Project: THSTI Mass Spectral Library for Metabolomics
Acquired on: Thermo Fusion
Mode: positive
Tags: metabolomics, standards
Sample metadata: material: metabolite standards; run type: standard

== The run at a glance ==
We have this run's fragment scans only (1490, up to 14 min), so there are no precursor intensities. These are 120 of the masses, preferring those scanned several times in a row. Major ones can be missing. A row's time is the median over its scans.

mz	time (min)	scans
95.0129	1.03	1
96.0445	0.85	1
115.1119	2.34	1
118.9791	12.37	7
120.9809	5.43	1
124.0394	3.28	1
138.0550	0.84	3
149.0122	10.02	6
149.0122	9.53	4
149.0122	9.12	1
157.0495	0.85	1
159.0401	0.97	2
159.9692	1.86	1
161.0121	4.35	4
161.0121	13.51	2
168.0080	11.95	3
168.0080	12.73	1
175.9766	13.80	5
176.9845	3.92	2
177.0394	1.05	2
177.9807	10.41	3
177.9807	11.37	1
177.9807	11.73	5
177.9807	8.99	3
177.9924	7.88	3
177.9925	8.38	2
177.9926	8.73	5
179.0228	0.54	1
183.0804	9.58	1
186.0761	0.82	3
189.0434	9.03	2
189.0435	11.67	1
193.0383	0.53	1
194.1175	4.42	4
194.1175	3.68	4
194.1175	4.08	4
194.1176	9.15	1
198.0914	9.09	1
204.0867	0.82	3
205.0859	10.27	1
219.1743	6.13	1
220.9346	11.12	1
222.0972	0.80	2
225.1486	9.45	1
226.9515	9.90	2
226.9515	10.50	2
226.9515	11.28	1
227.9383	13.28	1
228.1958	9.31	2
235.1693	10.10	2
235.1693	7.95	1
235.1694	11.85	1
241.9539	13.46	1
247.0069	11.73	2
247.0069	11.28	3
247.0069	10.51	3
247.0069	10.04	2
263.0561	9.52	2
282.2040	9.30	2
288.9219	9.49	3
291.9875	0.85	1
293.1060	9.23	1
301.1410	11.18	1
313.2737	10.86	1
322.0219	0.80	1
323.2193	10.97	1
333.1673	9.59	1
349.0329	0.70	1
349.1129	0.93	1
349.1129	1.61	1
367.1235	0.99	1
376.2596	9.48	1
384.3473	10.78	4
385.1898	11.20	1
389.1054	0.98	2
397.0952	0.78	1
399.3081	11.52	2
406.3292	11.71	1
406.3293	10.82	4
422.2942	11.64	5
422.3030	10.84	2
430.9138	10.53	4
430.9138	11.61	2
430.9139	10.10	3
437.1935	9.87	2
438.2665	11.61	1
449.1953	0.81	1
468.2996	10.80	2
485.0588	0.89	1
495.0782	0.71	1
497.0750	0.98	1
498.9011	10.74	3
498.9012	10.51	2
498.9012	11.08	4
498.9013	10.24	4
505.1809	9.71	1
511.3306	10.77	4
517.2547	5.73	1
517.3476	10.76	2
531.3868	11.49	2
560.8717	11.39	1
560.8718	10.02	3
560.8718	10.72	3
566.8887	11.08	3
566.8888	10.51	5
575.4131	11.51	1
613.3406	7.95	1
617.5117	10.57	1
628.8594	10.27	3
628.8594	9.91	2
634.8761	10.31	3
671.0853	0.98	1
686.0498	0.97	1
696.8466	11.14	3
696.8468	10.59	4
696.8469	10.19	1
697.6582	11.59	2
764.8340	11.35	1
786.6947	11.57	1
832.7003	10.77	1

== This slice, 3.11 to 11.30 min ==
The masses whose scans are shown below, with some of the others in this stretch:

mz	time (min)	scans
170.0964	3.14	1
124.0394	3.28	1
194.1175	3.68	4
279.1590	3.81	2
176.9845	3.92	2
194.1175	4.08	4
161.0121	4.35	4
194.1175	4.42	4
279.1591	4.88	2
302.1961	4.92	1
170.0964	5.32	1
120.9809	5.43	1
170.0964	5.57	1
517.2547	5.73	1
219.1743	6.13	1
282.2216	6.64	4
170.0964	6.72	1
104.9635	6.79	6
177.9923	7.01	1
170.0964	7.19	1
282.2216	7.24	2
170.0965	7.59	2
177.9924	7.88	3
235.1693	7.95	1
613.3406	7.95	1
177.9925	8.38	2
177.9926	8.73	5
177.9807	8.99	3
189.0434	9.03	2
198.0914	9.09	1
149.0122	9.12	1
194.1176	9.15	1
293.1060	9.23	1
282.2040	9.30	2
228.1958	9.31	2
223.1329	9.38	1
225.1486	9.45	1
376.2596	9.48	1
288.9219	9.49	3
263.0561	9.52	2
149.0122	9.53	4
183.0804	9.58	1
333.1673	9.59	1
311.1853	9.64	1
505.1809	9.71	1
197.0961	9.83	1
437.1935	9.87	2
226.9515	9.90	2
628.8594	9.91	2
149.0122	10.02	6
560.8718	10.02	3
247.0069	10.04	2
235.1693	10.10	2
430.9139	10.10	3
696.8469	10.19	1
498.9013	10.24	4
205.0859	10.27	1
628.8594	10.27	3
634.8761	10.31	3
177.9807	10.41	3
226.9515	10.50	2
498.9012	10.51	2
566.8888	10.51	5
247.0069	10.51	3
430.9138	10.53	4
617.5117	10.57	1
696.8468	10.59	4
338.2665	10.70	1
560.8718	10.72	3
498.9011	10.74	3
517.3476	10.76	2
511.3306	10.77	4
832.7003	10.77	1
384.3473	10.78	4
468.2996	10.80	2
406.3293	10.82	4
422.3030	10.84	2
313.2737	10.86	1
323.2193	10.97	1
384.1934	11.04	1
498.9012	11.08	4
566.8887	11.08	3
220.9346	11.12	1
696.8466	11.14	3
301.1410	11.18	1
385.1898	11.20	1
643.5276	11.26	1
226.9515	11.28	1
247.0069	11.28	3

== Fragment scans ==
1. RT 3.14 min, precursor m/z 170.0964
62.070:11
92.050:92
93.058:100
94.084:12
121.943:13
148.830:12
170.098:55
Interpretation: Composition C12H12N+; not identified further. Class: Benzene and substituted derivatives.
Peaks:
- 92.050 C6H6N+ (loss of C6H6)
- 93.058 C6H7N+•
- 170.098 C12H12N+ precursor

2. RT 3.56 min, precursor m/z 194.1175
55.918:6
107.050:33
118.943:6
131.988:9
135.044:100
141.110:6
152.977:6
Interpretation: Composition C11H16NO2+; not identified further.
Peaks:
- 107.050 C7H7O+ (loss of C4H9NO)
- 135.044 C8H7O2+ (loss of C3H9N)

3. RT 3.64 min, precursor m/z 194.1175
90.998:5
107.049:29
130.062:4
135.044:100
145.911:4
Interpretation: Composition C11H16NO2+; not identified further.
Peaks:
- 107.049 C7H7O+ (loss of C4H9NO)
- 135.044 C8H7O2+ (loss of C3H9N)

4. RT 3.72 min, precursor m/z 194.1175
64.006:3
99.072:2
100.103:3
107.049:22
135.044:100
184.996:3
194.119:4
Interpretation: Composition C11H16NO2+; not identified further.
Peaks:
- 107.049 C7H7O+ (loss of C4H9NO)
- 135.044 C8H7O2+ (loss of C3H9N)
- 194.119 C11H16NO2+ precursor

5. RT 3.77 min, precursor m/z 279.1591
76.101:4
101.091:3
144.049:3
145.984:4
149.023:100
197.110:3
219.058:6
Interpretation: Ion C16H23O4+, likely [M+H]+ of C16H22O4; structure open. Class: Benzene and substituted derivatives.
Peaks:
- 149.023 C8H5O3+

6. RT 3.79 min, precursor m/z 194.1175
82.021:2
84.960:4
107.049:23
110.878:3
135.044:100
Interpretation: Composition C11H16NO2+; not identified further.
Peaks:
- 107.049 C7H7O+ (loss of C4H9NO)
- 135.044 C8H7O2+ (loss of C3H9N)

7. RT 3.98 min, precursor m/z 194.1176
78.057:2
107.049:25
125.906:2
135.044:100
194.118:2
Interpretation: Composition C11H16NO2+; not identified further.
Peaks:
- 107.049 C7H7O+ (loss of C4H9NO)
- 135.044 C8H7O2+ (loss of C3H9N)
- 194.118 C11H16NO2+ precursor

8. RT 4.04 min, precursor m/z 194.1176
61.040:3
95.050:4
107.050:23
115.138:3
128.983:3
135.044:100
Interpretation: Composition C11H16NO2+; not identified further.
Peaks:
- 107.050 C7H7O+ (loss of C4H9NO)
- 135.044 C8H7O2+ (loss of C3H9N)
Possible structures (probability):
- 0.14 (4-carboxyphenyl)methyl-trimethylazanium, C[N+](C)(C)Cc1ccc(C(=O)O)cc1 as [M]+
- 0.03 2-phenyl-2-(trimethylazaniumyl)acetate, C[N+](C)(C)C(C(=O)[O-])c1ccccc1 as [M+H]+
- 0.03 C[N+](C)(C)CC(=O)c1ccc(O)cc1 as [M]+ (in silico)
- 0.80 not listed

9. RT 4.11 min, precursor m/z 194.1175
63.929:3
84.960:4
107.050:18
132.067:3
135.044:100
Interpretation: Composition C11H16NO2+; not identified further.
Peaks:
- 107.050 C7H7O+ (loss of C4H9NO)
- 135.044 C8H7O2+ (loss of C3H9N)

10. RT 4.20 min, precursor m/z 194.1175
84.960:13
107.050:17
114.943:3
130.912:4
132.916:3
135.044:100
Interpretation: Composition C11H16NO2+; not identified further.
Peaks:
- 107.050 C7H7O+ (loss of C4H9NO)
- 135.044 C8H7O2+ (loss of C3H9N)

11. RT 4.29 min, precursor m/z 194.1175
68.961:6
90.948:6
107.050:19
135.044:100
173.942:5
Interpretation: Composition C11H16NO2+; not identified further.
Peaks:
- 107.050 C7H7O+ (loss of C4H9NO)
- 135.044 C8H7O2+ (loss of C3H9N)

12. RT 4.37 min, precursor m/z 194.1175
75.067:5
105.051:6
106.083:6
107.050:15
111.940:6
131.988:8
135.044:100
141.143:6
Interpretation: Composition C11H16NO2+; not identified further.
Peaks:
- 107.050 C7H7O+ (loss of C4H9NO)
- 135.044 C8H7O2+ (loss of C3H9N)

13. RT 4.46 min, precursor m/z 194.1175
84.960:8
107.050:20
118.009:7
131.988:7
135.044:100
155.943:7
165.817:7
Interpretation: Composition C11H16NO2+; not identified further.
Peaks:
- 107.050 C7H7O+ (loss of C4H9NO)
- 135.044 C8H7O2+ (loss of C3H9N)

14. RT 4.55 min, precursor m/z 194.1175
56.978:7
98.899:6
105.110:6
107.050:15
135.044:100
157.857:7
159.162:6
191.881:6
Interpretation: Composition C11H16NO2+; not identified further.
Peaks:
- 107.050 C7H7O+ (loss of C4H9NO)
- 135.044 C8H7O2+ (loss of C3H9N)

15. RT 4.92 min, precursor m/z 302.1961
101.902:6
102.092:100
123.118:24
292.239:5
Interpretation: Composition C15H28NO5+; not identified further.
Peaks:
- 102.092 C5H12NO+
- 123.118 C9H15+
Possible structures for C15H27NO5 [M+H]+ (probability):
- 0.08 CC1(C)CC(OC(=O)CCC(=O)O)CC(C)(C)N1CCO
- 0.05 CCON1C(C)(C)CC(OC(=O)CCC(=O)O)CC1(C)C
- 0.87 not listed

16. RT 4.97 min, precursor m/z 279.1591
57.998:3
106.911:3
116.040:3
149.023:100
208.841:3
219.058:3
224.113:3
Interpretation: Ion C16H23O4+, likely [M+H]+ of C16H22O4; structure open. Class: Benzene and substituted derivatives.
Peaks:
- 149.023 C8H5O3+
Possible structures for C16H22O4 [M+H]+ (probability):
- 0.35 Dibutyl phthalate, CCCCOC(=O)c1ccccc1C(=O)OCCCC
- 0.07 Diisobutyl phthalate, CC(C)COC(=O)c1ccccc1C(=O)OCC(C)C
- 0.06 Octyl hydrogen phthalate, CCCCCCCCOC(=O)c1ccccc1C(=O)O
- 0.52 not listed

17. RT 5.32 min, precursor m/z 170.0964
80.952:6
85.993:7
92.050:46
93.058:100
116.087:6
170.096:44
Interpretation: Composition C12H12N+; not identified further. Class: Benzene and substituted derivatives.
Peaks:
- 92.050 C6H6N+ (loss of C6H6)
- 93.058 C6H7N+•
- 170.096 C12H12N+ precursor

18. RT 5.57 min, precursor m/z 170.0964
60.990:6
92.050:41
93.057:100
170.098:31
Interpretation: Composition C12H12N+; not identified further.
Peaks:
- 92.050 C6H6N+ (loss of C6H6)
- 93.057 C6H7N+•
- 170.098 C12H12N+ precursor

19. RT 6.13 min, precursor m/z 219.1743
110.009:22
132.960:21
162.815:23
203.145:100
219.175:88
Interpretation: Composition C15H23O+; not identified further.
Peaks:
- 203.145 C14H19O+ (loss of CH4)
- 219.175 C15H23O+ precursor

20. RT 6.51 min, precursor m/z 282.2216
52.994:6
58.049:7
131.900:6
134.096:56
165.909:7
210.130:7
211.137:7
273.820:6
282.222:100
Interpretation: Composition C20H28N+; not identified further.
Peaks:
- 134.096 C9H12N+
- 210.130 C15H16N+ (loss of C5H12)
- 211.137 C15H17N+•
- 282.222 C20H28N+ precursor
Possible structures for C20H27N [M+H]+ (probability):
- 0.17 N-phenyl-4-(2,4,4-trimethylpentan-2-yl)aniline, CC(C)(C)CC(C)(C)c1ccc(Nc2ccccc2)cc1
- 0.83 not listed

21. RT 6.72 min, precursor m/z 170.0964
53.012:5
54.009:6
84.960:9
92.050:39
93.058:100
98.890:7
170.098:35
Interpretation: Composition C12H12N+; not identified further. Class: Benzene and substituted derivatives.
Peaks:
- 92.050 C6H6N+ (loss of C6H6)
- 93.058 C6H7N+•
- 170.098 C12H12N+ precursor

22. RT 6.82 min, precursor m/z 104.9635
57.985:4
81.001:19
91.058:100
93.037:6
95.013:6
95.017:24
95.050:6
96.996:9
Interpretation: Unassigned.

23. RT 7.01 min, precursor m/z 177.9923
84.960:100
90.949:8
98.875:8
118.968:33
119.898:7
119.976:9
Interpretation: Likely inorganic or metal-containing ion.

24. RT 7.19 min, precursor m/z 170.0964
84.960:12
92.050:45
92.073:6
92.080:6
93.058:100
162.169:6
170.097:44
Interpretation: Composition C12H12N+; not identified further. Class: Benzene and substituted derivatives.
Peaks:
- 92.050 C6H6N+ (loss of C6H6)
- 93.058 C6H7N+•
- 170.097 C12H12N+ precursor

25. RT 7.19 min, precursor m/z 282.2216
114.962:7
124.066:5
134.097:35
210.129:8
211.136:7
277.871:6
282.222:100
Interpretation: Composition C20H28N+; not identified further.
Peaks:
- 134.097 C9H12N+
- 210.129 C15H16N+ (loss of C5H12)
- 211.136 C15H17N+•
- 282.222 C20H28N+ precursor
Possible structures for C20H27N [M+H]+ (probability):
- 0.17 N-phenyl-4-(2,4,4-trimethylpentan-2-yl)aniline, CC(C)(C)CC(C)(C)c1ccc(Nc2ccccc2)cc1
- 0.83 not listed

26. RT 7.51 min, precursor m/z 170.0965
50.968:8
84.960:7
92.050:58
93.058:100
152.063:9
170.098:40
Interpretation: Composition C12H12N+; not identified further. Class: Benzene and substituted derivatives.
Peaks:
- 92.050 C6H6N+ (loss of C6H6)
- 93.058 C6H7N+•
- 170.098 C12H12N+ precursor

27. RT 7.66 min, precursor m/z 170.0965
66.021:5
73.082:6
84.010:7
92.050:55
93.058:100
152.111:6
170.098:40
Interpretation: Composition C12H12N+; not identified further. Class: Benzene and substituted derivatives.
Peaks:
- 92.050 C6H6N+ (loss of C6H6)
- 93.058 C6H7N+•
- 170.098 C12H12N+ precursor

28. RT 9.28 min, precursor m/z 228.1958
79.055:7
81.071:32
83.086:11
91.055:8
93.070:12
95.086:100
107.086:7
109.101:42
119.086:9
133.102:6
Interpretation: Composition C13H26NO2+; not identified further.
Peaks:
- 79.055 C6H7+
- 81.071 C6H9+
- 83.086 C6H11+
- 91.055 C7H7+
- 93.070 C7H9+
- 95.086 C7H11+
- 107.086 C8H11+
- 109.101 C8H13+
- 119.086 C9H11+
- 133.102 C10H13+

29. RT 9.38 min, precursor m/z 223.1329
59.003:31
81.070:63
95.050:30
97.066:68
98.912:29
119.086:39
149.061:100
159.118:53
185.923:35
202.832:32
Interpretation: Composition C13H19O3+; not identified further.
Peaks:
- 81.070 C6H9+
- 95.050 C6H7O+
- 97.066 C6H9O+
- 119.086 C9H11+
- 149.061 C9H9O2+ (loss of C4H10O)
- 159.118 C12H15+ (loss of CH2O2 + H2O)
Possible structures for C13H18O3 [M+H]+ (probability):
- 0.05 CC(C)=CC(=O)CC1C(=O)OC2CCCC21
- 0.03 CC1=CC(=O)C2OC3(CCCCC3)OC2C1
- 0.03 CC(C)(O)CCc1ccc2c(c1O)COC2 (in silico)
- 0.89 not listed

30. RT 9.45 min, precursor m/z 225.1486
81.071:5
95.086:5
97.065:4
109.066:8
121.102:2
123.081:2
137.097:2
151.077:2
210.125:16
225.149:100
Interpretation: Ion C13H21O3+, likely [M+H]+ of C13H20O3; structure open. Class: Pyrans.
Peaks:
- 81.071 C6H9+
- 95.086 C7H11+
- 97.065 C6H9O+
- 109.066 C7H9O+
- 121.102 C9H13+
- 123.081 C8H11O+
- 137.097 C9H13O+ (loss of C4H8O2)
- 151.077 C9H11O2+ (loss of C4H10O)
- 210.125 C12H18O3+•
- 225.149 C13H21O3+ precursor

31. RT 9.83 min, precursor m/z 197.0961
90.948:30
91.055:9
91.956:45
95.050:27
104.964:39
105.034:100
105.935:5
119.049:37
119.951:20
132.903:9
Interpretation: Ion C14H13O+, likely [M+H]+ of C14H12O; structure open. Class: Benzene and substituted derivatives.
Peaks:
- 91.055 C7H7+
- 95.050 C6H7O+
- 105.034 C7H5O+ (loss of C7H8)
- 119.049 C8H7O+ (loss of C6H6)
Possible structures for C14H12O [M+H]+ (probability):
- 0.07 4-Methylbenzophenone, Cc1ccc(C(=O)c2ccccc2)cc1
- 0.03 (3-methylphenyl)-phenylmethanone, Cc1cccc(C(=O)c2ccccc2)c1
- 0.90 not listed

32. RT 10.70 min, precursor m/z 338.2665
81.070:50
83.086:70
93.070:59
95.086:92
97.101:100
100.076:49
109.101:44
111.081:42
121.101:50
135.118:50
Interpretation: Unknown.

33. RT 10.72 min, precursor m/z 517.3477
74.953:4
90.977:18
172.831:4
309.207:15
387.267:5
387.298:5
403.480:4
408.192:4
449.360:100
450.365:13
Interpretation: Tentative formulas, best first: C28H54O4PS+ 0.09.

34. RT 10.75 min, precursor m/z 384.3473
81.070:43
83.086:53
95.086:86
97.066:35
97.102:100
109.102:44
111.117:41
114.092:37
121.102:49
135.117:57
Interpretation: Ion C23H46NO3+, likely [M+H]+ of C23H45NO3; structure open. Class: Fatty Acyls.
Peaks:
- 81.070 C6H9+
- 83.086 C6H11+
- 95.086 C7H11+
- 97.066 C6H9O+
- 97.102 C7H13+
- 109.102 C8H13+
- 111.117 C8H15+
- 114.092 C6H12NO+
- 121.102 C9H13+
- 135.117 C10H15+
Possible structures for C23H45NO3 [M+H]+ (probability):
- 0.13 23-amino-23-oxotricosanoic acid, NC(=O)CCCCCCCCCCCCCCCCCCCCCC(=O)O
- 0.87 not listed

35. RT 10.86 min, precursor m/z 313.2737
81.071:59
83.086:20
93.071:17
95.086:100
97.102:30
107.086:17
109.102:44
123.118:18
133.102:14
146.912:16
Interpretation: Composition C19H37O3+; not identified further. Class: Fatty Acyls.
Peaks:
- 81.071 C6H9+
- 83.086 C6H11+
- 93.071 C7H9+
- 95.086 C7H11+
- 97.102 C7H13+
- 107.086 C8H11+
- 109.102 C8H13+
- 123.118 C9H15+
- 133.102 C10H13+

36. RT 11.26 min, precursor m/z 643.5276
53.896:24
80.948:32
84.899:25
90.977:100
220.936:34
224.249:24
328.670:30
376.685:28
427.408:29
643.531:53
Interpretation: Likely inorganic or metal-containing ion.

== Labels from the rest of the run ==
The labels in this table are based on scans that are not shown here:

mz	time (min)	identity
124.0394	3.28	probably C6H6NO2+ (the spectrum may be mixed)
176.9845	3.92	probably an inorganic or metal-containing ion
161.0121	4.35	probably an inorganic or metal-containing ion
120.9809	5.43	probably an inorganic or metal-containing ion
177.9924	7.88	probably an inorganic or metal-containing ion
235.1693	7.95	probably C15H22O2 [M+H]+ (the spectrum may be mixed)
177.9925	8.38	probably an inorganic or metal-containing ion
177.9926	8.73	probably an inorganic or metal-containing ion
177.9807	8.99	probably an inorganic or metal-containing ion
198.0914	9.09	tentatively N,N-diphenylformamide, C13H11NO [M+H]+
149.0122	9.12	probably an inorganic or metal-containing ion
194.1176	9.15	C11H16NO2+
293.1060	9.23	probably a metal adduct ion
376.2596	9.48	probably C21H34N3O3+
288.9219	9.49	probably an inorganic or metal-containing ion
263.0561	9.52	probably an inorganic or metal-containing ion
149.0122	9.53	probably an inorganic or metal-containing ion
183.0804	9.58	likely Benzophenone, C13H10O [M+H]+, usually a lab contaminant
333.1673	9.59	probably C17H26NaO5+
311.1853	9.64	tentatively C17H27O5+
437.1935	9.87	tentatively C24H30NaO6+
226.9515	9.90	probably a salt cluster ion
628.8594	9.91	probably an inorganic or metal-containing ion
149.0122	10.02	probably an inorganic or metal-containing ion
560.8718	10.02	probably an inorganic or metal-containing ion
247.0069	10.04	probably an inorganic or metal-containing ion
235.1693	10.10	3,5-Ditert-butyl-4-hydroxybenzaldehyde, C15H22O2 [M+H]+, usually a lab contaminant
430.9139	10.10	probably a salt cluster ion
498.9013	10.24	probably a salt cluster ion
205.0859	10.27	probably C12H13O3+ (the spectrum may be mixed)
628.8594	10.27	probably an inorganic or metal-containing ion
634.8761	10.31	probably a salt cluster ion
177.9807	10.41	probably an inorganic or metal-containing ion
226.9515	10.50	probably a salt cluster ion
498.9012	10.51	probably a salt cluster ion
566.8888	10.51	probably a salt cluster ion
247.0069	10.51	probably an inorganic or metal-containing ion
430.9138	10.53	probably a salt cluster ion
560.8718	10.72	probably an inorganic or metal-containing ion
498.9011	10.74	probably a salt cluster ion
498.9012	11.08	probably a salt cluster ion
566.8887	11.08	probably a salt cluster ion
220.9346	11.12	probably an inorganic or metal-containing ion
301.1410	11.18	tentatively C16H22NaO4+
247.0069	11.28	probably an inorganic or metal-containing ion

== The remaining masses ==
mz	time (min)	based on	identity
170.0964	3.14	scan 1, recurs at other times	C12H12N+ (perhaps background, or a peak's tail)
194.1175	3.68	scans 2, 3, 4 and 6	C11H16NO2+
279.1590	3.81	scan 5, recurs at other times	probably C16H22O4 [M+H]+ (perhaps background, or a peak's tail)
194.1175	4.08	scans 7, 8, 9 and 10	C11H16NO2+
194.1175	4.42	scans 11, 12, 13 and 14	C11H16NO2+
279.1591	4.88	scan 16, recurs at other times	probably C16H22O4 [M+H]+ (perhaps background, or a peak's tail)
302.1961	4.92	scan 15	C15H28NO5+
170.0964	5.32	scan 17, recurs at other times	C12H12N+ (perhaps background, or a peak's tail)
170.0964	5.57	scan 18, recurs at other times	C12H12N+ (perhaps background, or a peak's tail)
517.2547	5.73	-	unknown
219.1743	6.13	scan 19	C15H23O+
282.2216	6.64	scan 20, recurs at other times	C20H28N+ (perhaps background, or a peak's tail)
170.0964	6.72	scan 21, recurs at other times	C12H12N+ (perhaps background, or a peak's tail)
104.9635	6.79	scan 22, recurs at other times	unknown (perhaps background, or a peak's tail)
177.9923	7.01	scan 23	probably an inorganic or metal-containing ion
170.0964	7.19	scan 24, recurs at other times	C12H12N+ (perhaps background, or a peak's tail)
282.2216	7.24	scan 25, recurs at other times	C20H28N+ (perhaps background, or a peak's tail)
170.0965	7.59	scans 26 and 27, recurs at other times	C12H12N+ (perhaps background, or a peak's tail)
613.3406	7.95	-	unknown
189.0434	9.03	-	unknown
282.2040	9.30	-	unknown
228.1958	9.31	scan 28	C13H26NO2+
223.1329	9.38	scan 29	C13H19O3+
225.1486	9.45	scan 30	probably C13H20O3 [M+H]+
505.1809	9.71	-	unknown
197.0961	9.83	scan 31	probably C14H12O [M+H]+
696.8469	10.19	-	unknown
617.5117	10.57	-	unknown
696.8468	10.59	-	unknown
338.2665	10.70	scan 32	unknown
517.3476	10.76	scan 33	unknown
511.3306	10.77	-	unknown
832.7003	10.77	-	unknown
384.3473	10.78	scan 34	probably C23H45NO3 [M+H]+
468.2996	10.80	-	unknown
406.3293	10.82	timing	probably [M+Na]+ of the molecule that gives 384.3473 (C23H45NO3)
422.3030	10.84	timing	probably [M+K]+ of the molecule that gives 384.3473 (C23H45NO3)
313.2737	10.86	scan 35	C19H37O3+
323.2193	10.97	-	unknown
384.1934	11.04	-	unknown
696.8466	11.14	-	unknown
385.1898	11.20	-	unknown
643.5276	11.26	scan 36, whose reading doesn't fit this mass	unknown
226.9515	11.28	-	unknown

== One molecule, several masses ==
- At 10.78 min, 3 masses probably come from one molecule, C23H45NO3: 384.3473 [M+H]+, 406.3293 [M+Na]+ and 422.3030 [M+K]+.